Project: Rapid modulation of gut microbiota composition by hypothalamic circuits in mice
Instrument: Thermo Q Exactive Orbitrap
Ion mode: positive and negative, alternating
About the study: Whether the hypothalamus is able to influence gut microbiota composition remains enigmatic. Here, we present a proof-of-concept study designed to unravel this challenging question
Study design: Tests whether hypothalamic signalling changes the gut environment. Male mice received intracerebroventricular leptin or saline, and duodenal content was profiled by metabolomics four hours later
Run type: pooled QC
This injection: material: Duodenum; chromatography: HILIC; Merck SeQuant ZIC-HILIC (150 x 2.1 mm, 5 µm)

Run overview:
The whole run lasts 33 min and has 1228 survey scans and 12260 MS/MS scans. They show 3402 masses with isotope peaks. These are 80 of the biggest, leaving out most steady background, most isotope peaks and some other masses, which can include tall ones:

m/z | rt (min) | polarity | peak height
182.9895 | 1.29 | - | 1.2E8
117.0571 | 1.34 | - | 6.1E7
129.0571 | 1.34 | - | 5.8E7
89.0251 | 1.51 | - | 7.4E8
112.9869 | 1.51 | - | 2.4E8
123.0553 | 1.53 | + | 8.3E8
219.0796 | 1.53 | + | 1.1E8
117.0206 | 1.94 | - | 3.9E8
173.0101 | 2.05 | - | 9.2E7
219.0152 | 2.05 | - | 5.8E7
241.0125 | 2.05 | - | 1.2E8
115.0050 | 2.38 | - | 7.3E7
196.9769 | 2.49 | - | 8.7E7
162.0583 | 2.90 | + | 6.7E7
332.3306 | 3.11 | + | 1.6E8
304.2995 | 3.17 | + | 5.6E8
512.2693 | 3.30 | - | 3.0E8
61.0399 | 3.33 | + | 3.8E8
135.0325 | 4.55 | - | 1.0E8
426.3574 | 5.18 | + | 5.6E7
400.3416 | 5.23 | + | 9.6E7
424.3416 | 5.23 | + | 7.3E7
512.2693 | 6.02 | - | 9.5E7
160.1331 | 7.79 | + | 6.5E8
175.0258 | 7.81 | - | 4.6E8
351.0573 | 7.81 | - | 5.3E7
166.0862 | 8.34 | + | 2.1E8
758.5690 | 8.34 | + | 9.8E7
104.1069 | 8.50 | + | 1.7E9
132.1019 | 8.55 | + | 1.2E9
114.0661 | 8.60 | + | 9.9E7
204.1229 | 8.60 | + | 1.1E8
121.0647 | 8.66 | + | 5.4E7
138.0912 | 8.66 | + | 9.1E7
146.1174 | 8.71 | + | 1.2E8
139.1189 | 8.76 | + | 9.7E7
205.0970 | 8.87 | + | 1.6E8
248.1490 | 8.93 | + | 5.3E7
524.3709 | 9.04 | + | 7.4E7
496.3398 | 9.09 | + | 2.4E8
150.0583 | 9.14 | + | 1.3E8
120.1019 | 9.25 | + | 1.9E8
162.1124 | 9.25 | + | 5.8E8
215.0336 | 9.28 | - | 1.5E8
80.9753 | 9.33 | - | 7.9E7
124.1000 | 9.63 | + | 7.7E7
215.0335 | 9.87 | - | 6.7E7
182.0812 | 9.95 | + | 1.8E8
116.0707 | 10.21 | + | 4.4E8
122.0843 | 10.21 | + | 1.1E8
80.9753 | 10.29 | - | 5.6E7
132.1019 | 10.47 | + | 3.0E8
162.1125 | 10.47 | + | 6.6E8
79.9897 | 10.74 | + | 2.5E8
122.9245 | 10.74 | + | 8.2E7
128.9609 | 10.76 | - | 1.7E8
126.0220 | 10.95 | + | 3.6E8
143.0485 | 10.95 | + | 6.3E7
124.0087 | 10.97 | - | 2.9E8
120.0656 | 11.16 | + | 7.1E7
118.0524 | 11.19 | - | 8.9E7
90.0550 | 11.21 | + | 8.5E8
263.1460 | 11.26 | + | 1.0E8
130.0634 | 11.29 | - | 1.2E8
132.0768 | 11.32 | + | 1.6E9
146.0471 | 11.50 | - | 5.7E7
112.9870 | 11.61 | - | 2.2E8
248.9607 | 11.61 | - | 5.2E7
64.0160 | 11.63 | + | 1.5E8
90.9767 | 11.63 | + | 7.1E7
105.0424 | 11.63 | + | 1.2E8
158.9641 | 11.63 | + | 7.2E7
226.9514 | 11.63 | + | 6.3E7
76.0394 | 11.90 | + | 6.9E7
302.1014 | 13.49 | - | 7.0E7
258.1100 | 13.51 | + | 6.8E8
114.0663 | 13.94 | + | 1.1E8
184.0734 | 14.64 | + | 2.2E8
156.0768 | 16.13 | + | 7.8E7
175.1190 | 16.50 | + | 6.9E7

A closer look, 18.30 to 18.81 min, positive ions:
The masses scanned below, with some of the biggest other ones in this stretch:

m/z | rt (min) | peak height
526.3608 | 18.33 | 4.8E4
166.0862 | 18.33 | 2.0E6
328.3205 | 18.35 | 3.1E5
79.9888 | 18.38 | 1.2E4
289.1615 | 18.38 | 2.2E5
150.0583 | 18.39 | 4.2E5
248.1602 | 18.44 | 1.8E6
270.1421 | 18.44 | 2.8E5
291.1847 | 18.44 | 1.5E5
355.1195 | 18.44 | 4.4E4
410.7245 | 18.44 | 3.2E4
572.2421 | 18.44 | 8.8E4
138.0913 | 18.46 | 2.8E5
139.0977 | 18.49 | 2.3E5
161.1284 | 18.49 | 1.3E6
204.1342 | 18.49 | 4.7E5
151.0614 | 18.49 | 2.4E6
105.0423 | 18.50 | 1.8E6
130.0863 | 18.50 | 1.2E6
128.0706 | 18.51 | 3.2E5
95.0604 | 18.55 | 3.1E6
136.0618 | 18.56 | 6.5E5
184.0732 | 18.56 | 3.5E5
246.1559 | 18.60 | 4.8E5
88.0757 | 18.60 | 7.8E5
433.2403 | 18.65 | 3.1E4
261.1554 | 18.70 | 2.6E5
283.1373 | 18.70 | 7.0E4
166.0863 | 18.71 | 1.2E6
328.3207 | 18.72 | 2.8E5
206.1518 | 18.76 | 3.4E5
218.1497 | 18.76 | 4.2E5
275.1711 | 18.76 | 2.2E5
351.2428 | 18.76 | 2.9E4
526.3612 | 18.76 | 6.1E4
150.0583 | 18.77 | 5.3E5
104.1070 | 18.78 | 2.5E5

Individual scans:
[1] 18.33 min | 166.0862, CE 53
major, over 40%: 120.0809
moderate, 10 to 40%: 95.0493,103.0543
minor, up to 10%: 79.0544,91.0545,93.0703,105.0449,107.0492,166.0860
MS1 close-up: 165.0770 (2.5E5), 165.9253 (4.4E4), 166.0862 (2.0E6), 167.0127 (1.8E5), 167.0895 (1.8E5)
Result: Neutral formula C9H11NO2 ([M+H]+); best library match Phenylalanine, SMILES NC(Cc1ccccc1)C(=O)O. Belongs to Carboxylic acids and derivatives.
Peak assignments:
  166.0860 = C9H12NO2+ (precursor)
  120.0809 = C8H10N+ phenylalanine immonium
  107.0492 = C7H7O+ (C2H5NO lost)
  103.0543 = C8H7+ (CH5NO2 lost)
  95.0493 = C6H7O+ (C3H5NO lost)
  93.0703 = C7H9+ (*Cc1ccccc1)
  91.0545 = C7H7+ benzyl/tropylium
  79.0544 = C6H7+ (*c1ccccc1)

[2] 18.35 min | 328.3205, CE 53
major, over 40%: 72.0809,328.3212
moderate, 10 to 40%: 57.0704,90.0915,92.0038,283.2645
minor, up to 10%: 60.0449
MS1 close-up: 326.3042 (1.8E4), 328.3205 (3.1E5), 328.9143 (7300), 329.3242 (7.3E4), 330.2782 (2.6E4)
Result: Likely formula C20H41NO2 ([M+H]+, ion C20H42NO2+). Likely class: Fatty Acyls.
Peak assignments:
  328.3212 = C20H42NO2+ (precursor)
  90.0915 = C4H12NO+
  72.0809 = C4H10N+
  60.0449 = C2H6NO+
  57.0704 = C4H9+
Ranked candidates for C20H41NO2 [M+H]+:
  0.16 2-(dimethylamino)ethyl hexadecanoate, CCCCCCCCCCCCCCCC(=O)OCCN(C)C
  0.09 1-(dimethylamino)ethyl hexadecanoate, CCCCCCCCCCCCCCCC(=O)OC(C)N(C)C
  0.75 none of these

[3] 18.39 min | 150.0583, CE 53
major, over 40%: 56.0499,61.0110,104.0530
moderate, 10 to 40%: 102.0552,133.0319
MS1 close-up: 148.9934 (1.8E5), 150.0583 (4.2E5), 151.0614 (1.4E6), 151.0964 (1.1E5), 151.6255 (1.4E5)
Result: Methionine, C5H11NO2S, [M+H]+, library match (level 2). SMILES O=C(O)C(N)CCSC. Class: Organic acids and derivatives > Carboxylic acids and derivatives.
Peak assignments:
  133.0319 = C5H9O2S+ (NH3 lost)
  104.0530 = C4H10NS+ (CH2O2 lost)
  102.0552 = C4H8NO2+ (CH4S lost)
  61.0110 = C2H5S+ (C3H7NO2 lost)
  56.0499 = C3H6N+ (C2H6O2S lost)

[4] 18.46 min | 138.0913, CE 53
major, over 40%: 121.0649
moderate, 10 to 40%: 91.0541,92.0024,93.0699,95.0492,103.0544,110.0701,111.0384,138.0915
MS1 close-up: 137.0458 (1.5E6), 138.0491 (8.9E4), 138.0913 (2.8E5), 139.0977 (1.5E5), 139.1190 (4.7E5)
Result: Ion formula C8H12NO+; adduct and structure open. Likely class: Benzene and substituted derivatives.
Peak assignments:
  138.0915 = C8H12NO+ (precursor)
  121.0649 = C8H9O+ (NH3 lost)
  103.0544 = C8H7+ (H2O + NH3 lost)
  95.0492 = C6H7O+ (C2H5N lost)
  93.0699 = C7H9+ (CH3NO lost)
  91.0541 = C7H7+ (CH5NO lost)

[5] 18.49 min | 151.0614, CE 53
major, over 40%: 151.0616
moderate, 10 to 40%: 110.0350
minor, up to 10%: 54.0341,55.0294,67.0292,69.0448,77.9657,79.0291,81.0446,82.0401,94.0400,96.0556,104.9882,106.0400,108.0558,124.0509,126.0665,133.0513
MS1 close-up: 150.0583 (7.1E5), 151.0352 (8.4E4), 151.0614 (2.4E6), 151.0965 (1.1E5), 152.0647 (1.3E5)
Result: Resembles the [M+H]+ spectrum of Hypoxanthine (O=c1[nH]cnc2[nH]cnc12, m/z 137.0458); the precursor differs by +CH2. Likely C6H6N4O, observed as [M+H]+. The scaffold is a hypothesis.
Peak assignments:
  151.0616 = C6H7N4O+ (precursor)
  133.0513 = C6H5N4+ (H2O lost)
  124.0509 = C5H6N3O+ (HCN lost)
  110.0350 = C4H4N3O+ (C2H3N lost)
  108.0558 = C5H6N3+ (HNCO lost)
  106.0400 = C5H4N3+ (CH3NO lost)
  96.0556 = C4H6N3+ (C2HNO lost)
  94.0400 = C4H4N3+ (C2H3NO lost)
  82.0401 = C3H4N3+ (C3H3NO lost)
  81.0446 = C4H5N2+ (C2H2N2O lost)
  79.0291 = C4H3N2+ (C2H4N2O lost)
  69.0448 = C3H5N2+ (C3H2N2O lost)
  67.0292 = C3H3N2+ (C3H4N2O lost)
  55.0294 = C2H3N2+ (C4H4N2O lost)
  54.0341 = C3H4N+ (C3H3N3O lost)

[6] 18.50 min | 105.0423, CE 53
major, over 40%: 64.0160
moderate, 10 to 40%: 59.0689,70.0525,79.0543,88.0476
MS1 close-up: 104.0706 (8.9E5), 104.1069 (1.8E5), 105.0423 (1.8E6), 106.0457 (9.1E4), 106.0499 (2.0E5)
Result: Ion formula C4H6N2Na+; adduct and structure open. Another ion of the same compound would help confirm this.
Peak assignments:
  64.0160 = C2H3NNa+ (C2H3N lost)

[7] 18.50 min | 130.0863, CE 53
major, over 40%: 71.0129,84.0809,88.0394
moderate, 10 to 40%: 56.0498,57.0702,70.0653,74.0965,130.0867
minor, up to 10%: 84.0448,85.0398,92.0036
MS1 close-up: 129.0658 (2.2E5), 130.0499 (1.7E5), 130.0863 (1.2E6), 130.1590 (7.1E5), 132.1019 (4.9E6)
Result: Ion formula C6H12NO2+; adduct and structure open. Likely class: Carboxylic acids and derivatives. May be an in-source fragment.
Peak assignments:
  130.0867 = C6H12NO2+ (precursor)
  88.0394 = C3H6NO2+ (C3H6 lost)
  84.0809 = C5H10N+ (CH2O2 lost)
  84.0448 = C4H6NO+ (C2H6O lost)
  74.0965 = C4H12N+ (C2O2 lost)
  71.0129 = C3H3O2+ (C3H9N lost)
  70.0653 = C4H8N+ (C2H4O2 lost)
  57.0702 = C4H9+ (C2H3NO2 lost)
  56.0498 = C3H6N+ (C3H6O2 lost)

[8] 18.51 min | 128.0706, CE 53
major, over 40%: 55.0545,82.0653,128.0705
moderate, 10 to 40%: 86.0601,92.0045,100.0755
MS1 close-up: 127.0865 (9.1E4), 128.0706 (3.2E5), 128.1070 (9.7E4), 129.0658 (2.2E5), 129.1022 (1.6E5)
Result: Ion formula C6H10NO2+; adduct and structure open.
Peak assignments:
  128.0705 = C6H10NO2+ (precursor)
  100.0755 = C5H10NO+ (CO lost)
  86.0601 = C4H8NO+ (C2H2O lost)
  82.0653 = C5H8N+ (CH2O2 lost)
  55.0545 = C4H7+ (C2H3NO2 lost)
Ranked candidates:
  0.31 O=C(O)C1=NCCCC1 as [M+H]+
  0.07 Isoguvacine, O=C(O)C1=CCNCC1 as [M+H]+
  0.04 O=C(O)C1CCC(O)CN1 as [M+H-H2O]+
  0.04 4-Methylene-proline, C=C1CNC(C(=O)O)C1 as [M+H]+
  0.54 none of these

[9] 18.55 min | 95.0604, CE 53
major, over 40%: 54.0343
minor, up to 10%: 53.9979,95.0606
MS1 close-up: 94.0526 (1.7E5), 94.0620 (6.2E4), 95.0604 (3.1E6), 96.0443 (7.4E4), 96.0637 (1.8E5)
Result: Ion formula C5H7N2+; adduct and structure open.
Peak assignments:
  95.0606 = C5H7N2+ (precursor)
  54.0343 = C3H4N+ (C2H3N lost)

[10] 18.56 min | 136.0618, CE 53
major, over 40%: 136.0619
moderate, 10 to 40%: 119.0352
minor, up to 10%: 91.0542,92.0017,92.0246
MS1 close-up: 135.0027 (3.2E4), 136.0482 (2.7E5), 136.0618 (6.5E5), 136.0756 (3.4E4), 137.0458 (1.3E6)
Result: Ion formula C5H6N5+; adduct and structure open. Likely class: Imidazopyrimidines.
Peak assignments:
  136.0619 = C5H6N5+ (precursor)
  119.0352 = C5H3N4+ (NH3 lost)
  92.0246 = C4H2N3+ (CH4N2 lost)

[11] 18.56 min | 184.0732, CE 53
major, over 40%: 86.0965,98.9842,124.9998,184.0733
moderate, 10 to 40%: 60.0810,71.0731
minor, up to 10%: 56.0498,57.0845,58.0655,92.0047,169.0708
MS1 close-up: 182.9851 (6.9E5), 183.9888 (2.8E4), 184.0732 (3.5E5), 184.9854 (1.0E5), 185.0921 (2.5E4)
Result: Ion formula C5H15NO4P+; adduct and structure open.
Peak assignments:
  184.0733 = C5H15NO4P+ (precursor)
  124.9998 = C2H6O4P+ (C3H9N lost)
  98.9842 = H4O4P+ (C5H11N lost)
  86.0965 = C5H12N+ (H3PO4 lost)
  60.0810 = C3H10N+ (C2H5O4P lost)
  58.0655 = C3H8N+ (C2H7O4P lost)
  56.0498 = C3H6N+

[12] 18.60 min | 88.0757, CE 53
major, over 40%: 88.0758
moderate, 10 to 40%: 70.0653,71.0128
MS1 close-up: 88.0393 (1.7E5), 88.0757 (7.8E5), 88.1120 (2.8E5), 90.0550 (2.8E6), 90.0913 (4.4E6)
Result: Likely formula C4H9NO ([M+H]+, ion C4H10NO+).
Peak assignments:
  88.0758 = C4H10NO+ (precursor)
  70.0653 = C4H8N+ (H2O lost)
Ranked candidates for C4H9NO [M+H]+:
  0.15 2-(1-Aziridinyl)ethanol, OCCN1CC1
  0.06 pyrrolidin-3-ol, OC1CCNC1
  0.06 Morpholine, C1COCCN1
  0.04 3-aminobutan-2-one, CC(=O)C(C)N
  0.69 none of these

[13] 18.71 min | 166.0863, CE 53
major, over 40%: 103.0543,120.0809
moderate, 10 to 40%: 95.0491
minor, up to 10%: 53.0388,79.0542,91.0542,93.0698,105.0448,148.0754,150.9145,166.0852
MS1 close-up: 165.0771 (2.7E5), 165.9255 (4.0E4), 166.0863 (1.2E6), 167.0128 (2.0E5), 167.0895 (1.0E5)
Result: Neutral formula C9H11NO2 ([M+H]+); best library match Phenylalanine, SMILES NC(Cc1ccccc1)C(=O)O. Compound class: Organic acids and derivatives > Carboxylic acids and derivatives.
Peak assignments:
  166.0852 = C9H12NO2+ (precursor)
  120.0809 = C8H10N+ phenylalanine immonium
  103.0543 = C8H7+ (CH5NO2 lost)
  95.0491 = C6H7O+ (C3H5NO lost)
  93.0698 = C7H9+ (*Cc1ccccc1)
  91.0542 = C7H7+ benzyl/tropylium
  79.0542 = C6H7+ (*c1ccccc1)
  53.0388 = C4H5+ (C5H7NO2 lost)

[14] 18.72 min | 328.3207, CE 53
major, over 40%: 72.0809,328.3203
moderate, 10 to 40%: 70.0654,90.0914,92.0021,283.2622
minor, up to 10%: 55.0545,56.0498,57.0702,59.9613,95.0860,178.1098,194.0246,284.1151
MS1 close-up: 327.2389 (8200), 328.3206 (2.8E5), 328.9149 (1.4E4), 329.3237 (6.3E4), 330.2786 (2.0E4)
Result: Likely formula C20H41NO2 ([M+H]+, ion C20H42NO2+). Likely class: Fatty Acyls.
Peak assignments:
  328.3203 = C20H42NO2+ (precursor)
  95.0860 = C7H11+
  90.0914 = C4H12NO+
  72.0809 = C4H10N+
  70.0654 = C4H8N+
  57.0702 = C4H9+
  56.0498 = C3H6N+
  55.0545 = C4H7+
Ranked candidates for C20H41NO2 [M+H]+:
  0.16 2-(dimethylamino)ethyl hexadecanoate, CCCCCCCCCCCCCCCC(=O)OCCN(C)C
  0.09 1-(dimethylamino)ethyl hexadecanoate, CCCCCCCCCCCCCCCC(=O)OC(C)N(C)C
  0.75 none of these

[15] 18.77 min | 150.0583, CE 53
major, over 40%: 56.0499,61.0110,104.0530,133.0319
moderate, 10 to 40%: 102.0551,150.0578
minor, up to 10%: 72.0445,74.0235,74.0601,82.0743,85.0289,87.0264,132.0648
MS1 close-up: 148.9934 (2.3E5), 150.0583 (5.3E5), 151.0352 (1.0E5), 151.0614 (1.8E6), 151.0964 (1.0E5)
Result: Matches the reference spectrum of Methionine. Formula C5H11NO2S, ion [M+H]+, structure CSCCC(N)C(=O)O. (Carboxylic acids and derivatives).
Peak assignments:
  150.0578 = C5H12NO2S+ (precursor)
  133.0319 = C5H9O2S+ (NH3 lost)
  104.0530 = C4H10NS+ (CH2O2 lost)
  102.0551 = C4H8NO2+ (CH4S lost)
  87.0264 = C4H7S+ (CH5NO2 lost)
  85.0289 = C4H5O2+
  74.0601 = C3H8NO+ (C2H4OS lost)
  74.0235 = C2H4NO2+ (C3H8S lost)
  61.0110 = C2H5S+ (C3H7NO2 lost)
  56.0499 = C3H6N+ (C2H6O2S lost)

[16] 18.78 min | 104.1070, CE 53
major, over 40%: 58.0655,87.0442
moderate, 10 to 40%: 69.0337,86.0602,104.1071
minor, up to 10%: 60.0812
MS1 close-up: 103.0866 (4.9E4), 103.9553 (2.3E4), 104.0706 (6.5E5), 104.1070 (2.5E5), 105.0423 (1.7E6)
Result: [M]+ of C5H14NO: Choline, C[N+](C)(C)CCO. Likely class: Organonitrogen compounds.
Peak assignments:
  104.1071 = C5H14NO+ (precursor)
  60.0812 = C3H10N+ protonated trimethylamine
  58.0655 = C3H8N+ dimethyliminium
Ranked candidates for C5H14NO [M]+:
  0.95 Choline, C[N+](C)(C)CCO
  0.05 none of these

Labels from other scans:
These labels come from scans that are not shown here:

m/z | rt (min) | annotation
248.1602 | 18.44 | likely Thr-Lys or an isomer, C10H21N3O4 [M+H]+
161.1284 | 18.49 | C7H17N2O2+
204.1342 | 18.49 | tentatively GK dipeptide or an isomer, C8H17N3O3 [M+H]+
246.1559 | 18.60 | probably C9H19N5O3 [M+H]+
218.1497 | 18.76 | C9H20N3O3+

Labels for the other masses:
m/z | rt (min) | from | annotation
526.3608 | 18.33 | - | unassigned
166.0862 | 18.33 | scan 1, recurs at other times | putatively Phenylalanine, C9H11NO2 [M+H]+ (perhaps background, or a peak's tail)
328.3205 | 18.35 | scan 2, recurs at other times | probably C20H41NO2 [M+H]+ (perhaps background, or a peak's tail)
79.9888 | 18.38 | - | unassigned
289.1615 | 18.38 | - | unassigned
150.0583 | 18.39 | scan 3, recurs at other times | putatively Methionine, C5H11NO2S [M+H]+ (perhaps background, or a peak's tail)
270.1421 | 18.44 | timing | probably [M+Na]+ of the molecule that gives 248.1602 (likely Thr-Lys or an isomer)
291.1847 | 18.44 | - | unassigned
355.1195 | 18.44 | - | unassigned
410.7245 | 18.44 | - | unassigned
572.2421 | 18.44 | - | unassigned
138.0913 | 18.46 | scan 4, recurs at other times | C8H12NO+ (perhaps background, or a peak's tail)
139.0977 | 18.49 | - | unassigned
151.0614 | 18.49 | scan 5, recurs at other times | probably C6H6N4O [M+H]+ (perhaps background, or a peak's tail)
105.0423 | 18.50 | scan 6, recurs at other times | probably C4H6N2Na+ (perhaps background, or a peak's tail)
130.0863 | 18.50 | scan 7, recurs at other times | C6H12NO2+ (perhaps background, or a peak's tail)
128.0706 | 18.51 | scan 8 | C6H10NO2+
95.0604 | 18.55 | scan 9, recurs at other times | C5H7N2+ (perhaps background, or a peak's tail)
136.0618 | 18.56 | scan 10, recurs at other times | C5H6N5+ (perhaps background, or a peak's tail)
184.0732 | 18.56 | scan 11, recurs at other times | C5H15NO4P+ (perhaps background, or a peak's tail)
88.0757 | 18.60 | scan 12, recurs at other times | probably C4H9NO [M+H]+ (perhaps background, or a peak's tail)
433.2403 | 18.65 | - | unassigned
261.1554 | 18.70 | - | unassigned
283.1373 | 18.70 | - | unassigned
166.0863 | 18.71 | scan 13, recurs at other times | putatively Phenylalanine, C9H11NO2 [M+H]+ (perhaps background, or a peak's tail)
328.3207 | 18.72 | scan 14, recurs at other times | probably C20H41NO2 [M+H]+ (perhaps background, or a peak's tail)
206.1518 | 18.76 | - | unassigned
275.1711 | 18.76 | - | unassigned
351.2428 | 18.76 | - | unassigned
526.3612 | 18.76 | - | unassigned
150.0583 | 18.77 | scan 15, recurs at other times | putatively Methionine, C5H11NO2S [M+H]+ (perhaps background, or a peak's tail)
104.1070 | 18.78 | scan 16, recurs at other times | Choline, C5H14NO [M]+ (perhaps background, or a peak's tail)

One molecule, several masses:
- At 18.44 min, 2 masses probably come from one molecule, likely Thr-Lys or an isomer (C10H21N3O4): 248.1602 [M+H]+ and 270.1421 [M+Na]+.